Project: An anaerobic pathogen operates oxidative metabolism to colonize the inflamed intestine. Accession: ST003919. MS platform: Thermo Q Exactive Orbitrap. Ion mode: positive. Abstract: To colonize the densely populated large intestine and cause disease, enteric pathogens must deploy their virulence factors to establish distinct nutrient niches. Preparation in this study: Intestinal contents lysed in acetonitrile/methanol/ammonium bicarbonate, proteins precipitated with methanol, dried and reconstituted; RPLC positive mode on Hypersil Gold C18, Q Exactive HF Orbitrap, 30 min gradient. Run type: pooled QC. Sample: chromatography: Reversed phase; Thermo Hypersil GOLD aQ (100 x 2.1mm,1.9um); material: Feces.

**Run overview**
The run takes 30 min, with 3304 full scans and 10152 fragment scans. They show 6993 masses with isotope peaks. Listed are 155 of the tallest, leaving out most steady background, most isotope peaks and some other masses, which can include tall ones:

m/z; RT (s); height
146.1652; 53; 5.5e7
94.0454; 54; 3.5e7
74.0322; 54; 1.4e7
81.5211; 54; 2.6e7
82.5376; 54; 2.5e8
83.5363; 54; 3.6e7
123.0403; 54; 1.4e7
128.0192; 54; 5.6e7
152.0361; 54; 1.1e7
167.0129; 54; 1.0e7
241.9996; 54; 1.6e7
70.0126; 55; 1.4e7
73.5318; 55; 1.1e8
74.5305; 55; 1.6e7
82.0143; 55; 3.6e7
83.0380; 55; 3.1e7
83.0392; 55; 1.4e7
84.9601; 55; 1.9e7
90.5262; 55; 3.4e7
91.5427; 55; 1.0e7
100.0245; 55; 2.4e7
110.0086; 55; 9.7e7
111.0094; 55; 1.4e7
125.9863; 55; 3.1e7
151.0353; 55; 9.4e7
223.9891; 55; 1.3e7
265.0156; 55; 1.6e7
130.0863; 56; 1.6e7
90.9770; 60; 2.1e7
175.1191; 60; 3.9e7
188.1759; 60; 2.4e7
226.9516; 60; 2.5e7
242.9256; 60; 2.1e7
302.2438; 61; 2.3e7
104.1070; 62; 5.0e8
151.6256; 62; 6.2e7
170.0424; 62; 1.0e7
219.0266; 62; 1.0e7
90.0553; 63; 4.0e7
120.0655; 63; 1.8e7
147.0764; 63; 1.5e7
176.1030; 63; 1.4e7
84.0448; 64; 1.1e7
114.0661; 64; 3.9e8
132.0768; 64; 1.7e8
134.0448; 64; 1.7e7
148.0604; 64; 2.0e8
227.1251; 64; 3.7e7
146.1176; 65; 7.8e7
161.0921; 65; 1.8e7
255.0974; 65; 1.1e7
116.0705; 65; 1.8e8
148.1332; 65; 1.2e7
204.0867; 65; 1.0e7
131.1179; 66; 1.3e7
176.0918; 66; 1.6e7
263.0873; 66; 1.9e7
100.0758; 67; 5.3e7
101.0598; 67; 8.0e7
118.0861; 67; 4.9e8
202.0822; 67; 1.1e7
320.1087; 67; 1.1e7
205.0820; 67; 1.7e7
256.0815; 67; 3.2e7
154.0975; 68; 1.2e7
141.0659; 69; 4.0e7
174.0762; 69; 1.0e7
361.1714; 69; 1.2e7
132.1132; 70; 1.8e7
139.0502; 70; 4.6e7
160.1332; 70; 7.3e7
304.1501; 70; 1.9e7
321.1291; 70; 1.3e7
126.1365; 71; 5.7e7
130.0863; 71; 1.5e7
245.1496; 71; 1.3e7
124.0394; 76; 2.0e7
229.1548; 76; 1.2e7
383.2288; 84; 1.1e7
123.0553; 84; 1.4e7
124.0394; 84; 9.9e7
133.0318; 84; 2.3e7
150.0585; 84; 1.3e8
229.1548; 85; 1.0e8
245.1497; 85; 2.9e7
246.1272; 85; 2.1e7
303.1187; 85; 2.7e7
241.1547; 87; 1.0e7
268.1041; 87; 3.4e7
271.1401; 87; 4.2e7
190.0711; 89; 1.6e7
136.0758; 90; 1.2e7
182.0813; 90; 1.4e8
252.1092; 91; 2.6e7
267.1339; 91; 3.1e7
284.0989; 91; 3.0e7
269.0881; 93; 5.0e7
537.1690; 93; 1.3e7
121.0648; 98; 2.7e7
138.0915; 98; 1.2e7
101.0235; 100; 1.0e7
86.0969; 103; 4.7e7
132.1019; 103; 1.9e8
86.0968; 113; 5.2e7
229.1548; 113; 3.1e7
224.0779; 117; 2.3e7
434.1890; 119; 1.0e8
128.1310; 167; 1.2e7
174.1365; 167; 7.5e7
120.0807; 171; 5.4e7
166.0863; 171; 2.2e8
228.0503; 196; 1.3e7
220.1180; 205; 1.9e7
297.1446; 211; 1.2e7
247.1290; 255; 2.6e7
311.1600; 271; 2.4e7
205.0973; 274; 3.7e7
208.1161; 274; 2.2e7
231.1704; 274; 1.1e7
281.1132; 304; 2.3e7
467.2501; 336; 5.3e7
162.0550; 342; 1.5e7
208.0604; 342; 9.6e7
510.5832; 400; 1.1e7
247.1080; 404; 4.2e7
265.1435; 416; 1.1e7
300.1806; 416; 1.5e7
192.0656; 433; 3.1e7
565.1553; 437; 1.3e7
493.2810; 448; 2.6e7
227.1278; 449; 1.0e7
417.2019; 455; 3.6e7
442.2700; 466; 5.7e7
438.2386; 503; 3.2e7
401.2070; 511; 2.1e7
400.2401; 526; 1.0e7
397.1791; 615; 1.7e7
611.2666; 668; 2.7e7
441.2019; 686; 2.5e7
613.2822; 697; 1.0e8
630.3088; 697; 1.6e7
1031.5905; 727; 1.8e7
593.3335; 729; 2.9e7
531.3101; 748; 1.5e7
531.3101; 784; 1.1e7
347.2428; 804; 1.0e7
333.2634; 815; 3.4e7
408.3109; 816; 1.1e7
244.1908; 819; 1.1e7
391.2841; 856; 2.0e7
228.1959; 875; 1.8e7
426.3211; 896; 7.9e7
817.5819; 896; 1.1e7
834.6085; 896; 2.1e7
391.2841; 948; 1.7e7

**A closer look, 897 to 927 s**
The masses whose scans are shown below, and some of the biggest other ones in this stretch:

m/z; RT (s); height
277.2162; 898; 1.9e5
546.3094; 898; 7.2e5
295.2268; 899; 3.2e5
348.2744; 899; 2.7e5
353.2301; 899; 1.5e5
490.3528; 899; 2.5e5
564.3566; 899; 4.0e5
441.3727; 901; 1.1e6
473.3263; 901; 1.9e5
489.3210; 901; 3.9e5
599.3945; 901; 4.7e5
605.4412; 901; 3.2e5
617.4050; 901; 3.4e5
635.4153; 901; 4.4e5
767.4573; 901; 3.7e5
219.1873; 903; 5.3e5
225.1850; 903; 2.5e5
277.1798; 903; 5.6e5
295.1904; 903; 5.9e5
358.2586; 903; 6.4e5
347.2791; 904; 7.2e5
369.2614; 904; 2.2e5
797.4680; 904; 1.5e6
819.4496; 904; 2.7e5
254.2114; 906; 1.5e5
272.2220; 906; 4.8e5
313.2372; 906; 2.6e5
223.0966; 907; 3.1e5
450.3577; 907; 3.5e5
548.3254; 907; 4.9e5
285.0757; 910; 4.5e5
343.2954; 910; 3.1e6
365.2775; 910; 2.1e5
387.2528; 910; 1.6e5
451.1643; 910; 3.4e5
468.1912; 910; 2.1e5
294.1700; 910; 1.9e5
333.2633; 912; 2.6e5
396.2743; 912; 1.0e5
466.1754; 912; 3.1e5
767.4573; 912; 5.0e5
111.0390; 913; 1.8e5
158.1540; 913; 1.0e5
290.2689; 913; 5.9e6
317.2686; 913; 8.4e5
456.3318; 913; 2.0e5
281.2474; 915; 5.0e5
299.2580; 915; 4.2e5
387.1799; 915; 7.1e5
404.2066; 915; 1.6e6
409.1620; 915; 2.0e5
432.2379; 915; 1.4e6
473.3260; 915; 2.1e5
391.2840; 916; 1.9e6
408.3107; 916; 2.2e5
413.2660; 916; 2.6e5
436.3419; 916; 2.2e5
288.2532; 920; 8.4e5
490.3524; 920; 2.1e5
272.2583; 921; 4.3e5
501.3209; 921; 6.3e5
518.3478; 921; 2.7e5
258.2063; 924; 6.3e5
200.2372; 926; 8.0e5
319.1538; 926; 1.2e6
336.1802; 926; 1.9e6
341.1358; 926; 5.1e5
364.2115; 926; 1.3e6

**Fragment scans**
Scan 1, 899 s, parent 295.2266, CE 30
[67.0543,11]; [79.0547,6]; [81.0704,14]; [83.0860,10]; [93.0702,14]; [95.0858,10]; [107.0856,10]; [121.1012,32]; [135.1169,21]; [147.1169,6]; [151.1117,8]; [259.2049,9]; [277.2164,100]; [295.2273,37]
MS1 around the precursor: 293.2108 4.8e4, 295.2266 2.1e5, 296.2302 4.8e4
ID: Ion formula C18H31O3+; adduct and structure open.
Fragment ions:
  67.0543: C5H7+
  79.0547: C6H7+
  81.0704: C6H9+
  83.0860: C6H11+
  93.0702: C7H9+
  95.0858: C7H11+
  107.0856: C8H11+
  121.1012: C9H13+
  135.1169: C10H15+
  147.1169: C11H15+
  151.1117: C10H15O+
  259.2049: C18H27O+
  277.2164: C18H29O2+
  295.2273: C18H31O3+ (precursor)

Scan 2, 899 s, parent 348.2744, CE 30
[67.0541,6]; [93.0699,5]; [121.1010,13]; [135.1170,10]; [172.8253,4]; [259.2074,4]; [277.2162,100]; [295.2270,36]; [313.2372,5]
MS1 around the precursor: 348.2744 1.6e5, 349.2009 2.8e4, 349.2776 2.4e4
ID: Ion formula C18H38NO5+; adduct and structure open.
Fragment ions:
  67.0541: C5H7+
  93.0699: C7H9+
  121.1010: C9H13+
  135.1170: C10H15+
  277.2162: C18H29O2+
  295.2270: C18H31O3+
  313.2372: C18H33O4+

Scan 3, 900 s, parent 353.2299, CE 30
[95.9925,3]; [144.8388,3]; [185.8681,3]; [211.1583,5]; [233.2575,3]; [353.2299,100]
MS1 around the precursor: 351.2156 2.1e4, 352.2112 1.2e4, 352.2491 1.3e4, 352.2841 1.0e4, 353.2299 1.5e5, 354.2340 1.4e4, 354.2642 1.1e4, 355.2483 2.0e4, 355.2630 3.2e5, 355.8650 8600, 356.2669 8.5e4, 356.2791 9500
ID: Appears at about the same time as scan 2, and together they fit one molecule, C18H34O5, as [M+NH4]+ there and [M+Na]+ here. So this ion is probably C18H34NaO5+.

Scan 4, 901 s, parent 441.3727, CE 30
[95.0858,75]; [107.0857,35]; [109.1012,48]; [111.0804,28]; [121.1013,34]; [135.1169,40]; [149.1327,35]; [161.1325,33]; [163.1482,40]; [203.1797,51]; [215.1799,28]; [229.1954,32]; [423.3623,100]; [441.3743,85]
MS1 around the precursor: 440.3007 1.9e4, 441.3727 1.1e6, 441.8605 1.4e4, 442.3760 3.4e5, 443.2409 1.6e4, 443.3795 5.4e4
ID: Ion formula C30H49O2+; adduct and structure open. Class: Prenol lipids.
Fragment ions:
  95.0858: C7H11+
  107.0857: C8H11+
  109.1012: C8H13+
  111.0804: C7H11O+
  121.1013: C9H13+
  135.1169: C10H15+
  149.1327: C11H17+
  161.1325: C12H17+
  163.1482: C12H19+
  203.1797: C15H23+
  215.1799: C16H23+
  229.1954: C17H25+
  423.3623: C30H47O+
  441.3743: C30H49O2+ (precursor)

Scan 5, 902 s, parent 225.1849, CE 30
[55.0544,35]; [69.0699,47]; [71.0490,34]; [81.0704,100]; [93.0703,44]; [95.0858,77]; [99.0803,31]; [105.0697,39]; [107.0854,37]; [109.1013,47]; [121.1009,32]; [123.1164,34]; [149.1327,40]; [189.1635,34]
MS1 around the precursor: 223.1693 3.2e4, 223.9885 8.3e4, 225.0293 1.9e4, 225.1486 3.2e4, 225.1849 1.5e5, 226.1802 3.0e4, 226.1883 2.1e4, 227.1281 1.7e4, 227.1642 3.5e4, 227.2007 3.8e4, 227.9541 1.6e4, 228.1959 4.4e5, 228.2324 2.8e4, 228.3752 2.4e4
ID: Ion formula C14H25O2+; adduct and structure open.
Fragment ions:
  55.0544: C4H7+
  69.0699: C5H9+
  71.0490: C4H7O+
  81.0704: C6H9+
  93.0703: C7H9+
  95.0858: C7H11+
  99.0803: C6H11O+
  105.0697: C8H9+
  107.0854: C8H11+
  109.1013: C8H13+
  121.1009: C9H13+
  123.1164: C9H15+
  149.1327: C11H17+
  189.1635: C14H21+

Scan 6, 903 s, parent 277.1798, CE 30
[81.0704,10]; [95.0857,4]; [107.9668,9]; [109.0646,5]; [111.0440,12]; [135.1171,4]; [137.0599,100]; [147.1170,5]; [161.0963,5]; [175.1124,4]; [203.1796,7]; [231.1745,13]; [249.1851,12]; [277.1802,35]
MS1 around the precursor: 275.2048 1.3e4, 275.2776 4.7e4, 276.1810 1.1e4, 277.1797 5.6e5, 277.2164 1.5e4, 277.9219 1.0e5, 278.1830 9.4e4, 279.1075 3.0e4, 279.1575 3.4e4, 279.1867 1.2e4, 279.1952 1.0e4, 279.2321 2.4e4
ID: Ion formula C17H25O3+; adduct and structure open.
Fragment ions:
  81.0704: C6H9+
  109.0646: C7H9O+
  111.0440: C6H7O2+
  135.1171: C10H15+
  137.0599: C8H9O2+
  147.1170: C11H15+
  161.0963: C11H13O+
  203.1796: C15H23+
  231.1745: C16H23O+
  249.1851: C16H25O2+
  277.1802: C17H25O3+ (precursor)

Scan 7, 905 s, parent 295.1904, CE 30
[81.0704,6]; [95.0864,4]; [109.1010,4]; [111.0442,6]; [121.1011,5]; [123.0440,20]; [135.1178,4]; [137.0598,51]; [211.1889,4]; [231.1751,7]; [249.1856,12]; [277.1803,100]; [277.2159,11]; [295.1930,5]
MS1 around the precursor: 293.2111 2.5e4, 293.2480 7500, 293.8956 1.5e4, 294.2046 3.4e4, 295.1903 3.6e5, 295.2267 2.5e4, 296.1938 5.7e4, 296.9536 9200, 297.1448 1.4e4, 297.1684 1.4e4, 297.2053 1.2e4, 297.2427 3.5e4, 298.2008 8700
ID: C17H27O4+; most likely C17H26O4 as [M+H]+. No structure assigned.
Fragment ions:
  81.0704: C6H9+
  111.0442: C6H7O2+
  121.1011: C9H13+
  123.0440: C7H7O2+
  137.0598: C8H9O2+
  231.1751: C16H23O+
  249.1856: C16H25O2+
  277.1803: C17H25O3+
  295.1930: C17H27O4+ (precursor)
Chance of each structure for C17H26O4 [M+H]+:
  O=C(O)CCCCCCCCCCc1cc(O)cc(O)c1 (in silico): 0.17
  11-(3,4-dihydroxyphenyl)undecanoic acid, O=C(O)CCCCCCCCCCc1ccc(O)c(O)c1: 0.08
  other: 0.75

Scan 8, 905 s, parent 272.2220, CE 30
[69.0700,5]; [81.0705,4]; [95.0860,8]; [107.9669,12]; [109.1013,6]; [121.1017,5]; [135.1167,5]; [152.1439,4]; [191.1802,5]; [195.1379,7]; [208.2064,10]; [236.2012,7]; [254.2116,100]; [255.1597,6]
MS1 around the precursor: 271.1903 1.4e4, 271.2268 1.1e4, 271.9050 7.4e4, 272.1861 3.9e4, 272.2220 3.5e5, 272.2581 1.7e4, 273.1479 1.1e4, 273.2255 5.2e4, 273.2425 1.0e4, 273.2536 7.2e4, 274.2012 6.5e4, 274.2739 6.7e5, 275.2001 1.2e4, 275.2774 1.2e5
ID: C15H30NO3+; most likely C15H29NO3 as [M+H]+. No structure assigned.
Fragment ions:
  69.0700: C5H9+
  81.0705: C6H9+
  95.0860: C7H11+
  109.1013: C8H13+
  121.1017: C9H13+
  135.1167: C10H15+
  152.1439: C10H18N+
  191.1802: C14H23+
  195.1379: C12H19O2+
  208.2064: C14H26N+
  236.2012: C15H26NO+
  254.2116: C15H28NO2+
Chance of each structure for C15H29NO3 [M+H]+:
  15-amino-15-oxopentadecanoic acid, NC(=O)CCCCCCCCCCCCCC(=O)O (in silico): 0.16
  other: 0.84

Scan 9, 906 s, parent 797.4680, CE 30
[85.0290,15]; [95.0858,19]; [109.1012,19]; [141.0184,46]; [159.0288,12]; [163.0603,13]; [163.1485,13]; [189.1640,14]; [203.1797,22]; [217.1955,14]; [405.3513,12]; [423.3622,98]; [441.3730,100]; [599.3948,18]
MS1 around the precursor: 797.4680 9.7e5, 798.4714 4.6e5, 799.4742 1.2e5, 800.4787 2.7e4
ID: [M+H]+ of C42H68O14; a weak lead is Soyasaponin III, CC1(C)CC(O)C2(C)CCC3(C)C(=CCC4C5(C)CCC(OC6OC(C(=O)O)C(O)C(O)C6OC6OC(CO)C(O)C(O)C6O)C(C)(CO)C5CCC43C)C2C1 or something close to it.
Fragment ions:
  85.0290: C4H5O2+
  95.0858: C7H11+
  109.1012: C8H13+
  141.0184: C6H5O4+
  159.0288: C6H7O5+
  163.0603: C6H11O5+
  163.1485: C12H19+
  189.1640: C14H21+
  203.1797: C15H23+
  217.1955: C16H25+
  405.3513: C30H45+
  423.3622: C30H47O+
  441.3730: C30H49O2+
  599.3948: C36H55O7+
Chance of each structure for C42H68O14 [M+H]+:
  Soyasaponin III, CC1(C)CC(O)C2(C)CCC3(C)C(=CCC4C5(C)CCC(OC6OC(C(=O)O)C(O)C(O)C6OC6OC(CO)C(O)C(O)C6O)C(C)(CO)C5CCC43C)C2C1: 0.29
  other: 0.71

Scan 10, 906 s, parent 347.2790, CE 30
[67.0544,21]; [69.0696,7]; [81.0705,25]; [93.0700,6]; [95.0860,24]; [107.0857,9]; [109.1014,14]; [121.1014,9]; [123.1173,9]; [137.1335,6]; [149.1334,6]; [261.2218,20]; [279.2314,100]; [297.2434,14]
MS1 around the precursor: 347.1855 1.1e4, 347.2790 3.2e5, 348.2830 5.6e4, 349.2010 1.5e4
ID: C19H39O5+; most likely C19H38O5 as [M+H]+. No structure assigned. Class: Fatty Acyls.
Fragment ions:
  67.0544: C5H7+
  69.0696: C5H9+
  81.0705: C6H9+
  93.0700: C7H9+
  95.0860: C7H11+
  107.0857: C8H11+
  109.1014: C8H13+
  121.1014: C9H13+
  123.1173: C9H15+
  137.1335: C10H17+
  149.1334: C11H17+
  261.2218: C18H29O+
  279.2314: C18H31O2+
  297.2434: C18H33O3+
Chance of each structure for C19H38O5 [M+H]+:
  9,18-dihydroxy-10-methoxyoctadecanoic acid, COC(CCCCCCCCO)C(O)CCCCCCCC(=O)O: 0.05
  10,18-dihydroxy-9-methoxyoctadecanoic acid, COC(CCCCCCCC(=O)O)C(O)CCCCCCCCO: 0.05
  methyl 9,10,18-trihydroxyoctadecanoate, COC(=O)CCCCCCCC(O)C(O)CCCCCCCCO: 0.03
  other: 0.87

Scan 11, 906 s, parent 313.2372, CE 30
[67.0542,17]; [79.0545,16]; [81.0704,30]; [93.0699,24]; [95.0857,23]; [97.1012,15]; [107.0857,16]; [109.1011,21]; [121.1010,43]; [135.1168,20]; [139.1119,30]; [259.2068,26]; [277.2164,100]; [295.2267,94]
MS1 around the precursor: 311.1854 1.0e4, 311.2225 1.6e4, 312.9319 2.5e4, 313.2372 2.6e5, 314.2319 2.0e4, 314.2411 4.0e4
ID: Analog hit: FA 18:2;O3 | [M+H-H2O]+ | delta +2.0157 | +H2. That gives C18H33O4+. The scaffold is a hypothesis.
Fragment ions:
  67.0542: C5H7+
  79.0545: C6H7+
  81.0704: C6H9+
  93.0699: C7H9+
  95.0857: C7H11+
  97.1012: C7H13+
  107.0857: C8H11+
  109.1011: C8H13+
  121.1010: C9H13+
  135.1168: C10H15+
  139.1119: C9H15O+
  259.2068: C18H27O+
  277.2164: C18H29O2+
  295.2267: C18H31O3+

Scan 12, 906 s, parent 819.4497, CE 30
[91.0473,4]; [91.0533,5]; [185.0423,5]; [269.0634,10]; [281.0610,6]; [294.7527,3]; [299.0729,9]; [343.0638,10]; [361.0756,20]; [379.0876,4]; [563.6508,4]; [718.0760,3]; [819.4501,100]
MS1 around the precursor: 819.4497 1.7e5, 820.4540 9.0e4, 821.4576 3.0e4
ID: Elutes with scan 9, and the two masses fit one molecule, C42H68O14, as [M+H]+ there and [M+Na]+ here. That would make the ion C42H68NaO14+.
Fragment ions:
  91.0533: C7H7+
  185.0423: C6H10NaO5+
  269.0634: C10H14NaO7+
  343.0638: C12H16NaO10+
  361.0756: C12H18NaO11+
  379.0876: C14H19O12+
  819.4501: C42H68NaO14+ (precursor)
Chance of each structure for C42H68O14 [M+Na]+:
  Soyasaponin III, CC1(C)CC(O)C2(C)CCC3(C)C(=CCC4C5(C)CCC(OC6OC(C(=O)O)C(O)C(O)C6OC6OC(CO)C(O)C(O)C6O)C(C)(CO)C5CCC43C)C2C1: 0.47
  CC1(C)CCC2(CO)C(O)CC3(C)C(=CCC4C5(C)CCC(OC6OC(C(=O)O)C(O)C(O)C6OC6OC(CO)C(O)C(O)C6O)C(C)(C)C5CCC43C)C2C1: 0.05
  CC1(C)CCC2(C(=O)O)CCC3(C)C(CCC4C5(C)CCCC(C)(OC6OC(C(=O)O)C(O)C(O)C6OC6OC(CO)C(O)C(O)C6O)C5CCC43C)C2(C)C1: 0.04
  other: 0.44

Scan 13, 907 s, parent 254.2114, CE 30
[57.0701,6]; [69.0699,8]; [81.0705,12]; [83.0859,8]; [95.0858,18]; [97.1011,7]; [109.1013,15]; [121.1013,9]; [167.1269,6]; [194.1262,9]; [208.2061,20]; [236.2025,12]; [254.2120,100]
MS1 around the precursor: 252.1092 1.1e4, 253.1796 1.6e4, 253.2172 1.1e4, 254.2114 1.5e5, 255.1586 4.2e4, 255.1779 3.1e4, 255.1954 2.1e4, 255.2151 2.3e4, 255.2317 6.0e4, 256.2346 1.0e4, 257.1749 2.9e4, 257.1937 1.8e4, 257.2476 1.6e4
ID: Elutes with scan 8, and the two masses fit one molecule, C15H29NO3, as [M+H]+ there and [M+H-H2O]+ here. That would make the ion C15H28NO2+.
Fragment ions:
  57.0701: C4H9+
  69.0699: C5H9+
  81.0705: C6H9+
  83.0859: C6H11+
  95.0858: C7H11+
  97.1011: C7H13+
  109.1013: C8H13+
  121.1013: C9H13+
  208.2061: C14H26N+
  254.2120: C15H28NO2+ (precursor)

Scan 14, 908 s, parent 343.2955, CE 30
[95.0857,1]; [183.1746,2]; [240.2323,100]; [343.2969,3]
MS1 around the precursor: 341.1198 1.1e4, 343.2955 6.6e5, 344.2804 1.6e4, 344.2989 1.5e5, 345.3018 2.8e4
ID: Ion formula C19H39N2O3+; adduct and structure open. Class: Carboxylic acids and derivatives.
Fragment ions:
  240.2323: C15H30NO+
  343.2969: C19H39N2O3+ (precursor)

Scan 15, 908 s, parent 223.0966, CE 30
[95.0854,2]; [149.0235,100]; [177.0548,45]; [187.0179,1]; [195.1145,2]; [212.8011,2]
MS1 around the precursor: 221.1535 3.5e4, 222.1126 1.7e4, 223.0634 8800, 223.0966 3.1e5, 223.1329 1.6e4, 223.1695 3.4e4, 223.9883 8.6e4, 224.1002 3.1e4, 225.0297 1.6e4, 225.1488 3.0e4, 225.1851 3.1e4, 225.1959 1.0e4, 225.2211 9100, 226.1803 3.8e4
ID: C12H14O4, seen as [M+H]+; assigned to Diethyl phthalate, CCOC(=O)c1ccccc1C(=O)OCC. Class: Benzene and substituted derivatives.
Fragment ions:
  149.0235: C8H5O3+
  177.0548: C10H9O3+
Chance of each structure for C12H14O4 [M+H]+:
  Diethyl phthalate, CCOC(=O)c1ccccc1C(=O)OCC: 0.93
  other: 0.07

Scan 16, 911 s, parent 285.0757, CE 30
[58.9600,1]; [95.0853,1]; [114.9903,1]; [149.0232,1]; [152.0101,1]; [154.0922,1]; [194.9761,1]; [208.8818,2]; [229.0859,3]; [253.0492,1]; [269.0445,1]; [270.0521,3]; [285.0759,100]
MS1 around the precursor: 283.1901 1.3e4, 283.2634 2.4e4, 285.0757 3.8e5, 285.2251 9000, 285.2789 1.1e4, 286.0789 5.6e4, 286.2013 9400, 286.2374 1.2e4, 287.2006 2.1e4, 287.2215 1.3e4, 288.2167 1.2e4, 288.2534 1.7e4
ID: Ion formula C16H13O5+; adduct and structure open. Class: Isoflavonoids.
Fragment ions:
  149.0232: C8H5O3+
  152.0101: C7H4O4+•
  229.0859: C14H13O3+
  253.0492: C15H9O4+
  269.0445: C15H9O5+
  270.0521: C15H10O5+•
  285.0759: C16H13O5+ (precursor)
Chance of each structure for C16H12O5 [M+H]+:
  biochanin A, COc1ccc(-c2coc3cc(O)cc(O)c3c2=O)cc1: 0.29
  Glycitein, COc1cc2c(=O)c(-c3ccc(O)cc3)coc2cc1O: 0.07
  5,7-dihydroxy-3-(2-methoxyphenyl)-4H-chromen-4-one, COc1ccccc1-c1coc2cc(O)cc(O)c2c1=O: 0.06
  other: 0.58

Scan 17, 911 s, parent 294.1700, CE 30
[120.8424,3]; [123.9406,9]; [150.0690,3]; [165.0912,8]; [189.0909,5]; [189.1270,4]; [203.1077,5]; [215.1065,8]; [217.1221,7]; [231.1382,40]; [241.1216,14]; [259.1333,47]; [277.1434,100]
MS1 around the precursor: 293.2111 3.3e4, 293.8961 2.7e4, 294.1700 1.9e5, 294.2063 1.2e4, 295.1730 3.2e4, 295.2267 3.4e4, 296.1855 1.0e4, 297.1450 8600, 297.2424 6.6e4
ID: Ion formula C16H24NO4+; adduct and structure open.
Fragment ions:
  165.0912: C10H13O2+
  189.0909: C12H13O2+
  203.1077: C13H15O2+
  215.1065: C14H15O2+
  217.1221: C14H17O2+
  231.1382: C15H19O2+
  241.1216: C16H17O2+
  259.1333: C16H19O3+
  277.1434: C16H21O4+

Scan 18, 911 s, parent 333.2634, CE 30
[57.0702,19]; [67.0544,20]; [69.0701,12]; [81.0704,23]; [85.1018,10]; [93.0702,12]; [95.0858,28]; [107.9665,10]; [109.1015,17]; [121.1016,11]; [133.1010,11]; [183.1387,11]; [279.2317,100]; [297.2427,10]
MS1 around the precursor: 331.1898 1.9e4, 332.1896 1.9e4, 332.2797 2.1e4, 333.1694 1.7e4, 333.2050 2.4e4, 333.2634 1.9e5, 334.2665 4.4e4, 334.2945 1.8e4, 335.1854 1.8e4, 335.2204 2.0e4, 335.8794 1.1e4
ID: Ion formula C18H37O5+; adduct and structure open. Class: Fatty Acyls.
Fragment ions:
  57.0702: C4H9+
  67.0544: C5H7+
  69.0701: C5H9+
  81.0704: C6H9+
  85.1018: C6H13+
  93.0702: C7H9+
  95.0858: C7H11+
  109.1015: C8H13+
  121.1016: C9H13+
  133.1010: C10H13+
  183.1387: C11H19O2+
  279.2317: C18H31O2+
  297.2427: C18H33O3+

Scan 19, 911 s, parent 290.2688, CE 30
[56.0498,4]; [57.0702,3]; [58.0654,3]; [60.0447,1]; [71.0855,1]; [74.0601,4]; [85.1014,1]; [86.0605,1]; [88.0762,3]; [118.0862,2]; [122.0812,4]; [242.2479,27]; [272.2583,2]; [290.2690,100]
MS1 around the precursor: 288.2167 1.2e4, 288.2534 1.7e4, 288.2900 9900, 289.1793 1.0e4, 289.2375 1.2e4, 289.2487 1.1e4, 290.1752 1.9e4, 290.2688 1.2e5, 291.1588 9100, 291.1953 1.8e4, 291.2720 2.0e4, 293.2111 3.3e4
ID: Ion formula C16H36NO3+; adduct and structure open.
Fragment ions:
  56.0498: C3H6N+
  57.0702: C4H9+
  58.0654: C3H8N+
  71.0855: C5H11+
  74.0601: C3H8NO+
  88.0762: C4H10NO+
  118.0862: C5H12NO2+
  122.0812: C4H12NO3+
  242.2479: C15H32NO+
  272.2583: C16H34NO2+
  290.2690: C16H36NO3+ (precursor)

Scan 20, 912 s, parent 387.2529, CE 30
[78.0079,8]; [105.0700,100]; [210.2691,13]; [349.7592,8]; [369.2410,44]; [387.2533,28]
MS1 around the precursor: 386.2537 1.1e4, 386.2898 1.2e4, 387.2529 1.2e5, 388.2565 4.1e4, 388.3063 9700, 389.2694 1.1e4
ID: [M+H]+ of C24H34O4; a weak lead is Bufalin, CC12CCC(O)CC1CCC1C2CCC2(C)C(c3ccc(=O)oc3)CCC12O or something close to it.
Fragment ions:
  105.0700: C8H9+
  387.2533: C24H35O4+ (precursor)
Chance of each structure for C24H34O4 [M+H]+:
  Bufalin, CC12CCC(O)CC1CCC1C2CCC2(C)C(c3ccc(=O)oc3)CCC12O: 0.41
  CC12CCC3(CO3)CC1CCC1C2CCC2(C)C(C3=CC(=O)OC3)CCC12O: 0.04
  CCCCCC(O)c1ccc(C2CCC(=O)C2CC=CCCCC(=O)O)cc1: 0.04
  other: 0.51

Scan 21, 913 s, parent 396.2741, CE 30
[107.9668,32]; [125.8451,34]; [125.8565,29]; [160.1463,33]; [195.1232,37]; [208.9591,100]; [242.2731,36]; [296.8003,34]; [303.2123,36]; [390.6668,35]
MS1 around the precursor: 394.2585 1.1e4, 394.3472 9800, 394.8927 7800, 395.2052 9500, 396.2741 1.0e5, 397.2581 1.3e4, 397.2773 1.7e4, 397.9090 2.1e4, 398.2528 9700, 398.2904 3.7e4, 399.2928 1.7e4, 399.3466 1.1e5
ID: Tentative composition C22H38NO5+. Much of the strong signal is not assigned to this ion.

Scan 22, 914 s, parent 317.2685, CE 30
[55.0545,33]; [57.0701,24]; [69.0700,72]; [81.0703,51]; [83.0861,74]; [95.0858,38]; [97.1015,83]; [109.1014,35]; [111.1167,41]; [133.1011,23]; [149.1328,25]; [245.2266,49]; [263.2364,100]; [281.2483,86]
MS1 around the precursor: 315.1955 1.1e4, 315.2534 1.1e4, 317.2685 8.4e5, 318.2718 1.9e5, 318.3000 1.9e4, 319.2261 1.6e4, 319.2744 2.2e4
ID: [M+H]+ of C18H36O4; a weak lead is 9,10-Dihydroxystearic acid, CCCCCCCCC(O)C(O)CCCCCCCC(=O)O or something close to it.
Fragment ions:
  55.0545: C4H7+
  57.0701: C4H9+
  69.0700: C5H9+
  81.0703: C6H9+
  83.0861: C6H11+
  95.0858: C7H11+
  97.1015: C7H13+
  109.1014: C8H13+
  111.1167: C8H15+
  133.1011: C10H13+
  149.1328: C11H17+
  245.2266: C18H29+
  263.2364: C18H31O+
  281.2483: C18H33O2+
Chance of each structure for C18H36O4 [M+H]+:
  9,10-Dihydroxystearic acid, CCCCCCCCC(O)C(O)CCCCCCCC(=O)O: 0.43
  9,18-dihydroxyoctadecanoic acid, O=C(O)CCCCCCCC(O)CCCCCCCCCO: 0.07
  8,11-dihydroxyoctadecanoic acid, CCCCCCCC(O)CCC(O)CCCCCCC(=O)O: 0.03
  other: 0.47

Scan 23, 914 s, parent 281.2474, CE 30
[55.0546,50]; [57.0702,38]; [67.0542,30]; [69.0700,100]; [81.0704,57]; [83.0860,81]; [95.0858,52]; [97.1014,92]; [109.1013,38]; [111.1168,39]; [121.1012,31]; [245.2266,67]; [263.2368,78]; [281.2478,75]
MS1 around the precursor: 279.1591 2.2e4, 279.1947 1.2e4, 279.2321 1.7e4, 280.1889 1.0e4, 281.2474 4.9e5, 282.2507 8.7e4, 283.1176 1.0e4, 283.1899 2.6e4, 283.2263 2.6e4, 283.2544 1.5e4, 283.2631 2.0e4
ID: Appears at about the same time as scan 22, and together they fit one molecule, C18H36O4, as [M+H]+ there and [M+H-2H2O]+ here. That would make the ion C18H33O2+.
Fragment ions:
  55.0546: C4H7+
  57.0702: C4H9+
  67.0542: C5H7+
  69.0700: C5H9+
  81.0704: C6H9+
  83.0860: C6H11+
  95.0858: C7H11+
  97.1014: C7H13+
  109.1013: C8H13+
  111.1168: C8H15+
  121.1012: C9H13+
  245.2266: C18H29+
  263.2368: C18H31O+
  281.2478: C18H33O2+ (precursor)

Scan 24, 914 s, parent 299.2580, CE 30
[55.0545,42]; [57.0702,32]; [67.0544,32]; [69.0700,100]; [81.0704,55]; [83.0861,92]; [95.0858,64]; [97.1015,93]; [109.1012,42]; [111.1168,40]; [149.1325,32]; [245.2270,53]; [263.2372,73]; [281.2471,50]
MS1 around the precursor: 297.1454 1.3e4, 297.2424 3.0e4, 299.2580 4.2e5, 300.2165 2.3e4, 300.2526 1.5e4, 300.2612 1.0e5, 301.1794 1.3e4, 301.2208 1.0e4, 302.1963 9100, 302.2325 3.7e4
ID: Elutes with scan 22, and the two masses fit one molecule, C18H36O4, as [M+H]+ there and [M+H-H2O]+ here. So this ion is probably C18H35O3+.
Fragment ions:
  55.0545: C4H7+
  57.0702: C4H9+
  67.0544: C5H7+
  69.0700: C5H9+
  81.0704: C6H9+
  83.0861: C6H11+
  95.0858: C7H11+
  97.1015: C7H13+
  109.1012: C8H13+
  111.1168: C8H15+
  149.1325: C11H17+
  245.2270: C18H29+
  263.2372: C18H31O+
  281.2471: C18H33O2+

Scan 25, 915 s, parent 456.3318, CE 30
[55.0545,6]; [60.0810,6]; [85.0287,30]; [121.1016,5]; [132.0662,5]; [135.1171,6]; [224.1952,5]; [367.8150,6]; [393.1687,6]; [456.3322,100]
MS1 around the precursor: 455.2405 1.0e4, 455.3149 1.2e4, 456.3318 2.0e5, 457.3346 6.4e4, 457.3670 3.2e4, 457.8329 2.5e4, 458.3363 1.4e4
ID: CAR 18:2;O2, C25H45NO6, [M+H]+; acylcarnitine by its class-specific fragments.
Fragment ions:
  55.0545: C4H7+
  60.0810: C3H10N+
  85.0287: C4H5O2+
  121.1016: C9H13+
  132.0662: C5H10NO3+
  135.1171: C10H15+
  456.3322: C25H46NO6+ (precursor)

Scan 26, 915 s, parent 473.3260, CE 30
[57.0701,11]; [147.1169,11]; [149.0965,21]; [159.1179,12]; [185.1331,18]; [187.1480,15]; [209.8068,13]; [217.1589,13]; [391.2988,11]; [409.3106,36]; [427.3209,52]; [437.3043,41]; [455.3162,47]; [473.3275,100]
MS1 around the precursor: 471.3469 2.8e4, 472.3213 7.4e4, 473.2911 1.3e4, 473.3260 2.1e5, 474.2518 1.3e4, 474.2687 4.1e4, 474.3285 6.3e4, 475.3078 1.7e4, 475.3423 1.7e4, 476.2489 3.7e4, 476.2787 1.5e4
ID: Ion formula C29H45O5+; adduct and structure open.
Fragment ions:
  57.0701: C4H9+
  147.1169: C11H15+
  149.0965: C10H13O+
  159.1179: C12H15+
  185.1331: C14H17+
  187.1480: C14H19+
  217.1589: C15H21O+
  391.2988: C28H39O+
  409.3106: C28H41O2+
  427.3209: C28H43O3+
  437.3043: C29H41O3+
  455.3162: C29H43O4+
  473.3275: C29H45O5+ (precursor)

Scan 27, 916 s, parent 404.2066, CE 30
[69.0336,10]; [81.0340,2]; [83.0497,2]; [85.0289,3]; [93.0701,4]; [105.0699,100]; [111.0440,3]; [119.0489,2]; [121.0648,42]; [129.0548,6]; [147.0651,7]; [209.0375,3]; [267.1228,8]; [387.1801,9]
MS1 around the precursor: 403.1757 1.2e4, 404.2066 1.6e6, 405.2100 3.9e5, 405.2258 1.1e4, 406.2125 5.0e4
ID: C22H30NO6+; most likely C22H26O6 as [M+NH4]+. No structure assigned.
Fragment ions:
  69.0336: C4H5O+
  93.0701: C7H9+
  105.0699: C8H9+
  121.0648: C8H9O+
  129.0548: C6H9O3+
  147.0651: C6H11O4+
  267.1228: C14H19O5+
  387.1801: C22H27O6+
Chance of each structure for C22H26O6 [M+NH4]+:
  Cc1ccc(C2OC3COC(c4ccc(C)cc4)OC3C(C(O)CO)O2)cc1: 0.47
  Cc1ccc(C2OCC(C(O)C(O)C3COC(c4ccc(C)cc4)O3)O2)cc1: 0.09
  Cc1ccccc1C1OC2COC(c3ccccc3C)OC2C(C(O)CO)O1: 0.04
  Cc1ccc(C2OCC(C3OC(c4ccc(C)cc4)OC3C(O)CO)O2)cc1: 0.03
  other: 0.37

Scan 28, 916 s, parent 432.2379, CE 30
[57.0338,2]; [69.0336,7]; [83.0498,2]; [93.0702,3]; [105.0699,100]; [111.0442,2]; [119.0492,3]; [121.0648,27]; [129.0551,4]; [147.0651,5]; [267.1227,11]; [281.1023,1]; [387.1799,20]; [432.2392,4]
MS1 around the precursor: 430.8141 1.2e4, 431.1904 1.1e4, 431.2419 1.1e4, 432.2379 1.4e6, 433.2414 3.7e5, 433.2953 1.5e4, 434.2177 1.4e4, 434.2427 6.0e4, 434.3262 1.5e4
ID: Tentative composition C24H34NO6+.
Fragment ions:
  69.0336: C4H5O+
  105.0699: C8H9+
  121.0648: C8H9O+
  129.0551: C6H9O3+
  147.0651: C6H11O4+
  267.1227: C14H19O5+
  387.1799: C22H27O6+
  432.2392: C24H34NO6+ (precursor)

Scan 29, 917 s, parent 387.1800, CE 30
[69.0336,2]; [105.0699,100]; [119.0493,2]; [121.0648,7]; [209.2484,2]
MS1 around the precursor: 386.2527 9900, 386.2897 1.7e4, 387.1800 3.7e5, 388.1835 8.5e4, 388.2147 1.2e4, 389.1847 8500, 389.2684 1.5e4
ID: Appears at about the same time as scan 27, and together they fit one molecule, C22H26O6, as [M+NH4]+ there and [M+H]+ here. That would make the ion C22H27O6+.
Fragment ions:
  105.0699: C8H9+
  121.0648: C8H9O+

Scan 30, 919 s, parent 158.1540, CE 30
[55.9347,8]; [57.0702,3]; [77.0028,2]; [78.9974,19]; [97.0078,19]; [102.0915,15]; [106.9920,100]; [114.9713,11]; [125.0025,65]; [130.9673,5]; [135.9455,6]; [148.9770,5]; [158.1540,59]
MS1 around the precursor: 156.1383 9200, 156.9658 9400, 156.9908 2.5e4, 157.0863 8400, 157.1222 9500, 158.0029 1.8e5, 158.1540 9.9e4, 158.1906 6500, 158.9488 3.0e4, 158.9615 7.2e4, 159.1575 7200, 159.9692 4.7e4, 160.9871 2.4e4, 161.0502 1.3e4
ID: Tentative composition C9H20NO+. Much of the strong signal is not assigned to this ion. The spectrum may be mixed.

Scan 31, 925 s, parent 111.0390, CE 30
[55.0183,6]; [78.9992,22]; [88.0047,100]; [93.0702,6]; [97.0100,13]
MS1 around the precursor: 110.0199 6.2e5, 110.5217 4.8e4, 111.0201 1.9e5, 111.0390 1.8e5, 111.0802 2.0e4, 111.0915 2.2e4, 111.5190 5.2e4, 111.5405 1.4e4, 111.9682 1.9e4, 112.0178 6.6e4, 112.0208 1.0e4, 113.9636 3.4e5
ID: No formula scored well. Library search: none. The spectrum may be mixed.

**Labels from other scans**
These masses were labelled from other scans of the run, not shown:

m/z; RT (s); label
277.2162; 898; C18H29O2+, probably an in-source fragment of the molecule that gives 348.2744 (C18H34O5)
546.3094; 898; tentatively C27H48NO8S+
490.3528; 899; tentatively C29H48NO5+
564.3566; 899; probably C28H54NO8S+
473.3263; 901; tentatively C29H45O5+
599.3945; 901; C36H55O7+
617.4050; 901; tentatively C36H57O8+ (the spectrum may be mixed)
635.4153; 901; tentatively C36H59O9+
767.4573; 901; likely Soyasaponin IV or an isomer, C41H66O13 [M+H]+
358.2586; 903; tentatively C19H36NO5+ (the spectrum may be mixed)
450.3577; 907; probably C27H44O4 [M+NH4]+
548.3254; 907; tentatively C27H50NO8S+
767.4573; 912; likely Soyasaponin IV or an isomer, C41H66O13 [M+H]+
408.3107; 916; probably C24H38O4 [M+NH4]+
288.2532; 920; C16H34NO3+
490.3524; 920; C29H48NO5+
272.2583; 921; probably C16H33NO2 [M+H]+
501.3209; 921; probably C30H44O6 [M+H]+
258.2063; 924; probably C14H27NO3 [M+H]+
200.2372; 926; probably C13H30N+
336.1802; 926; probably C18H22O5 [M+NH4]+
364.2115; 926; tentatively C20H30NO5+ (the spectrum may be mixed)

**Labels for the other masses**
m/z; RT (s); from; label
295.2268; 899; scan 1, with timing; probably [M+H-2H2O]+ of the molecule that gives 348.2744 (C18H34O5)
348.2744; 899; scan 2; C18H38NO5+, which with 353.2301, 295.2268 and 277.2162 fits [M+NH4]+ of C18H34O5
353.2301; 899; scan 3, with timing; probably [M+Na]+ of the molecule that gives 348.2744 (C18H34O5)
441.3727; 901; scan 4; C30H49O2+
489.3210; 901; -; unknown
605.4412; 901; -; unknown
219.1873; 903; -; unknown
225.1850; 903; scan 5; C14H25O2+
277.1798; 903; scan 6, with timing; probably [M+H-H2O]+ of the molecule that gives 295.1904 (C17H26O4)
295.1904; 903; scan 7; probably C17H26O4 [M+H]+
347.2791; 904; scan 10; probably C19H38O5 [M+H]+
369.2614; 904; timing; probably [M+Na]+ of the molecule that gives 347.2791 (C19H38O5)
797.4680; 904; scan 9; tentatively Soyasaponin III or an isomer, C42H68O14 [M+H]+
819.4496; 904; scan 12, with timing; probably [M+Na]+ of the molecule that gives 797.4680 (tentatively Soyasaponin III or an isomer)
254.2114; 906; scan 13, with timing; probably [M+H-H2O]+ of the molecule that gives 272.2220 (C15H29NO3)
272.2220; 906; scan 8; probably C15H29NO3 [M+H]+
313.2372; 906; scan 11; C18H33O4+
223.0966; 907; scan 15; Diethyl phthalate, C12H14O4 [M+H]+, usually a lab contaminant
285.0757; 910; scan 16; C16H13O5+
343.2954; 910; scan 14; C19H39N2O3+
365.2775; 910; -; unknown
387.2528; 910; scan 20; tentatively Bufalin or an isomer, C24H34O4 [M+H]+
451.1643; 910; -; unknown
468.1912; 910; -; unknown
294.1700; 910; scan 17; C16H24NO4+
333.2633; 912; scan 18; C18H37O5+
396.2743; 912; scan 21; tentatively C22H38NO5+ (the spectrum may be mixed)
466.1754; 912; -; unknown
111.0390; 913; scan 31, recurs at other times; unknown (perhaps background, or a peak's tail)
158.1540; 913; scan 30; tentatively C9H20NO+ (the spectrum may be mixed)
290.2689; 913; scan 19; C16H36NO3+
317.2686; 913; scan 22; tentatively 9,10-Dihydroxystearic acid or an isomer, C18H36O4 [M+H]+
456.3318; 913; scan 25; CAR 18:2;O2, C25H45NO6 [M+H]+
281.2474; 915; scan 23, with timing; probably [M+H-2H2O]+ of the molecule that gives 317.2686 (tentatively 9,10-Dihydroxystearic acid or an isomer)
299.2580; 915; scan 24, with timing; probably [M+H-H2O]+ of the molecule that gives 317.2686 (tentatively 9,10-Dihydroxystearic acid or an isomer)
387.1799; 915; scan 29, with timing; probably [M+H]+ of the molecule that gives 404.2066 (C22H26O6)
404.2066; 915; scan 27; probably C22H26O6 [M+NH4]+
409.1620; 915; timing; probably [M+Na]+ of the molecule that gives 404.2066 (C22H26O6)
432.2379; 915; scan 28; tentatively C24H34NO6+
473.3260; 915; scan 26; C29H45O5+
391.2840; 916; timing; probably [M+H]+ of the molecule that gives 408.3107 (C24H38O4)
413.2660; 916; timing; probably [M+Na]+ of the molecule that gives 408.3107 (C24H38O4)
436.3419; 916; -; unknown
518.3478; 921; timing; probably [M+NH4]+ of the molecule that gives 501.3209 (C30H44O6)
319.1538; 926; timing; probably [M+H]+ of the molecule that gives 336.1802 (C18H22O5)
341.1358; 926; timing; probably [M+Na]+ of the molecule that gives 336.1802 (C18H22O5)

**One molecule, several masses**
- At 899 s, 4 masses probably come from one molecule, C18H34O5: 348.2744 [M+NH4]+, 353.2301 [M+Na]+, 295.2268 [M+H-2H2O]+ and 277.2162 fragment.
- At 903 s, 2 masses probably come from one molecule, C17H26O4: 295.1904 [M+H]+ and 277.1798 [M+H-H2O]+.
- At 904 s, 2 masses probably come from one molecule, tentatively Soyasaponin III or an isomer (C42H68O14): 797.4680 [M+H]+ and 819.4496 [M+Na]+.
- At 904 s, 2 masses probably come from one molecule, C19H38O5: 347.2791 [M+H]+ and 369.2614 [M+Na]+.
- At 906 s, 2 masses probably come from one molecule, C15H29NO3: 272.2220 [M+H]+ and 254.2114 [M+H-H2O]+.
- At 913 s, 3 masses probably come from one molecule, tentatively 9,10-Dihydroxystearic acid or an isomer (C18H36O4): 317.2686 [M+H]+, 299.2580 [M+H-H2O]+ and 281.2474 [M+H-2H2O]+.
- At 915 s, 3 masses probably come from one molecule, C22H26O6: 404.2066 [M+NH4]+, 387.1799 [M+H]+ and 409.1620 [M+Na]+.
- At 916 s, 3 masses probably come from one molecule, C24H38O4: 408.3107 [M+NH4]+, 391.2840 [M+H]+ and 413.2660 [M+Na]+.
- At 921 s, 2 masses probably come from one molecule, C30H44O6: 501.3209 [M+H]+ and 518.3478 [M+NH4]+.
- At 926 s, 3 masses probably come from one molecule, C18H22O5: 336.1802 [M+NH4]+, 319.1538 [M+H]+ and 341.1358 [M+Na]+.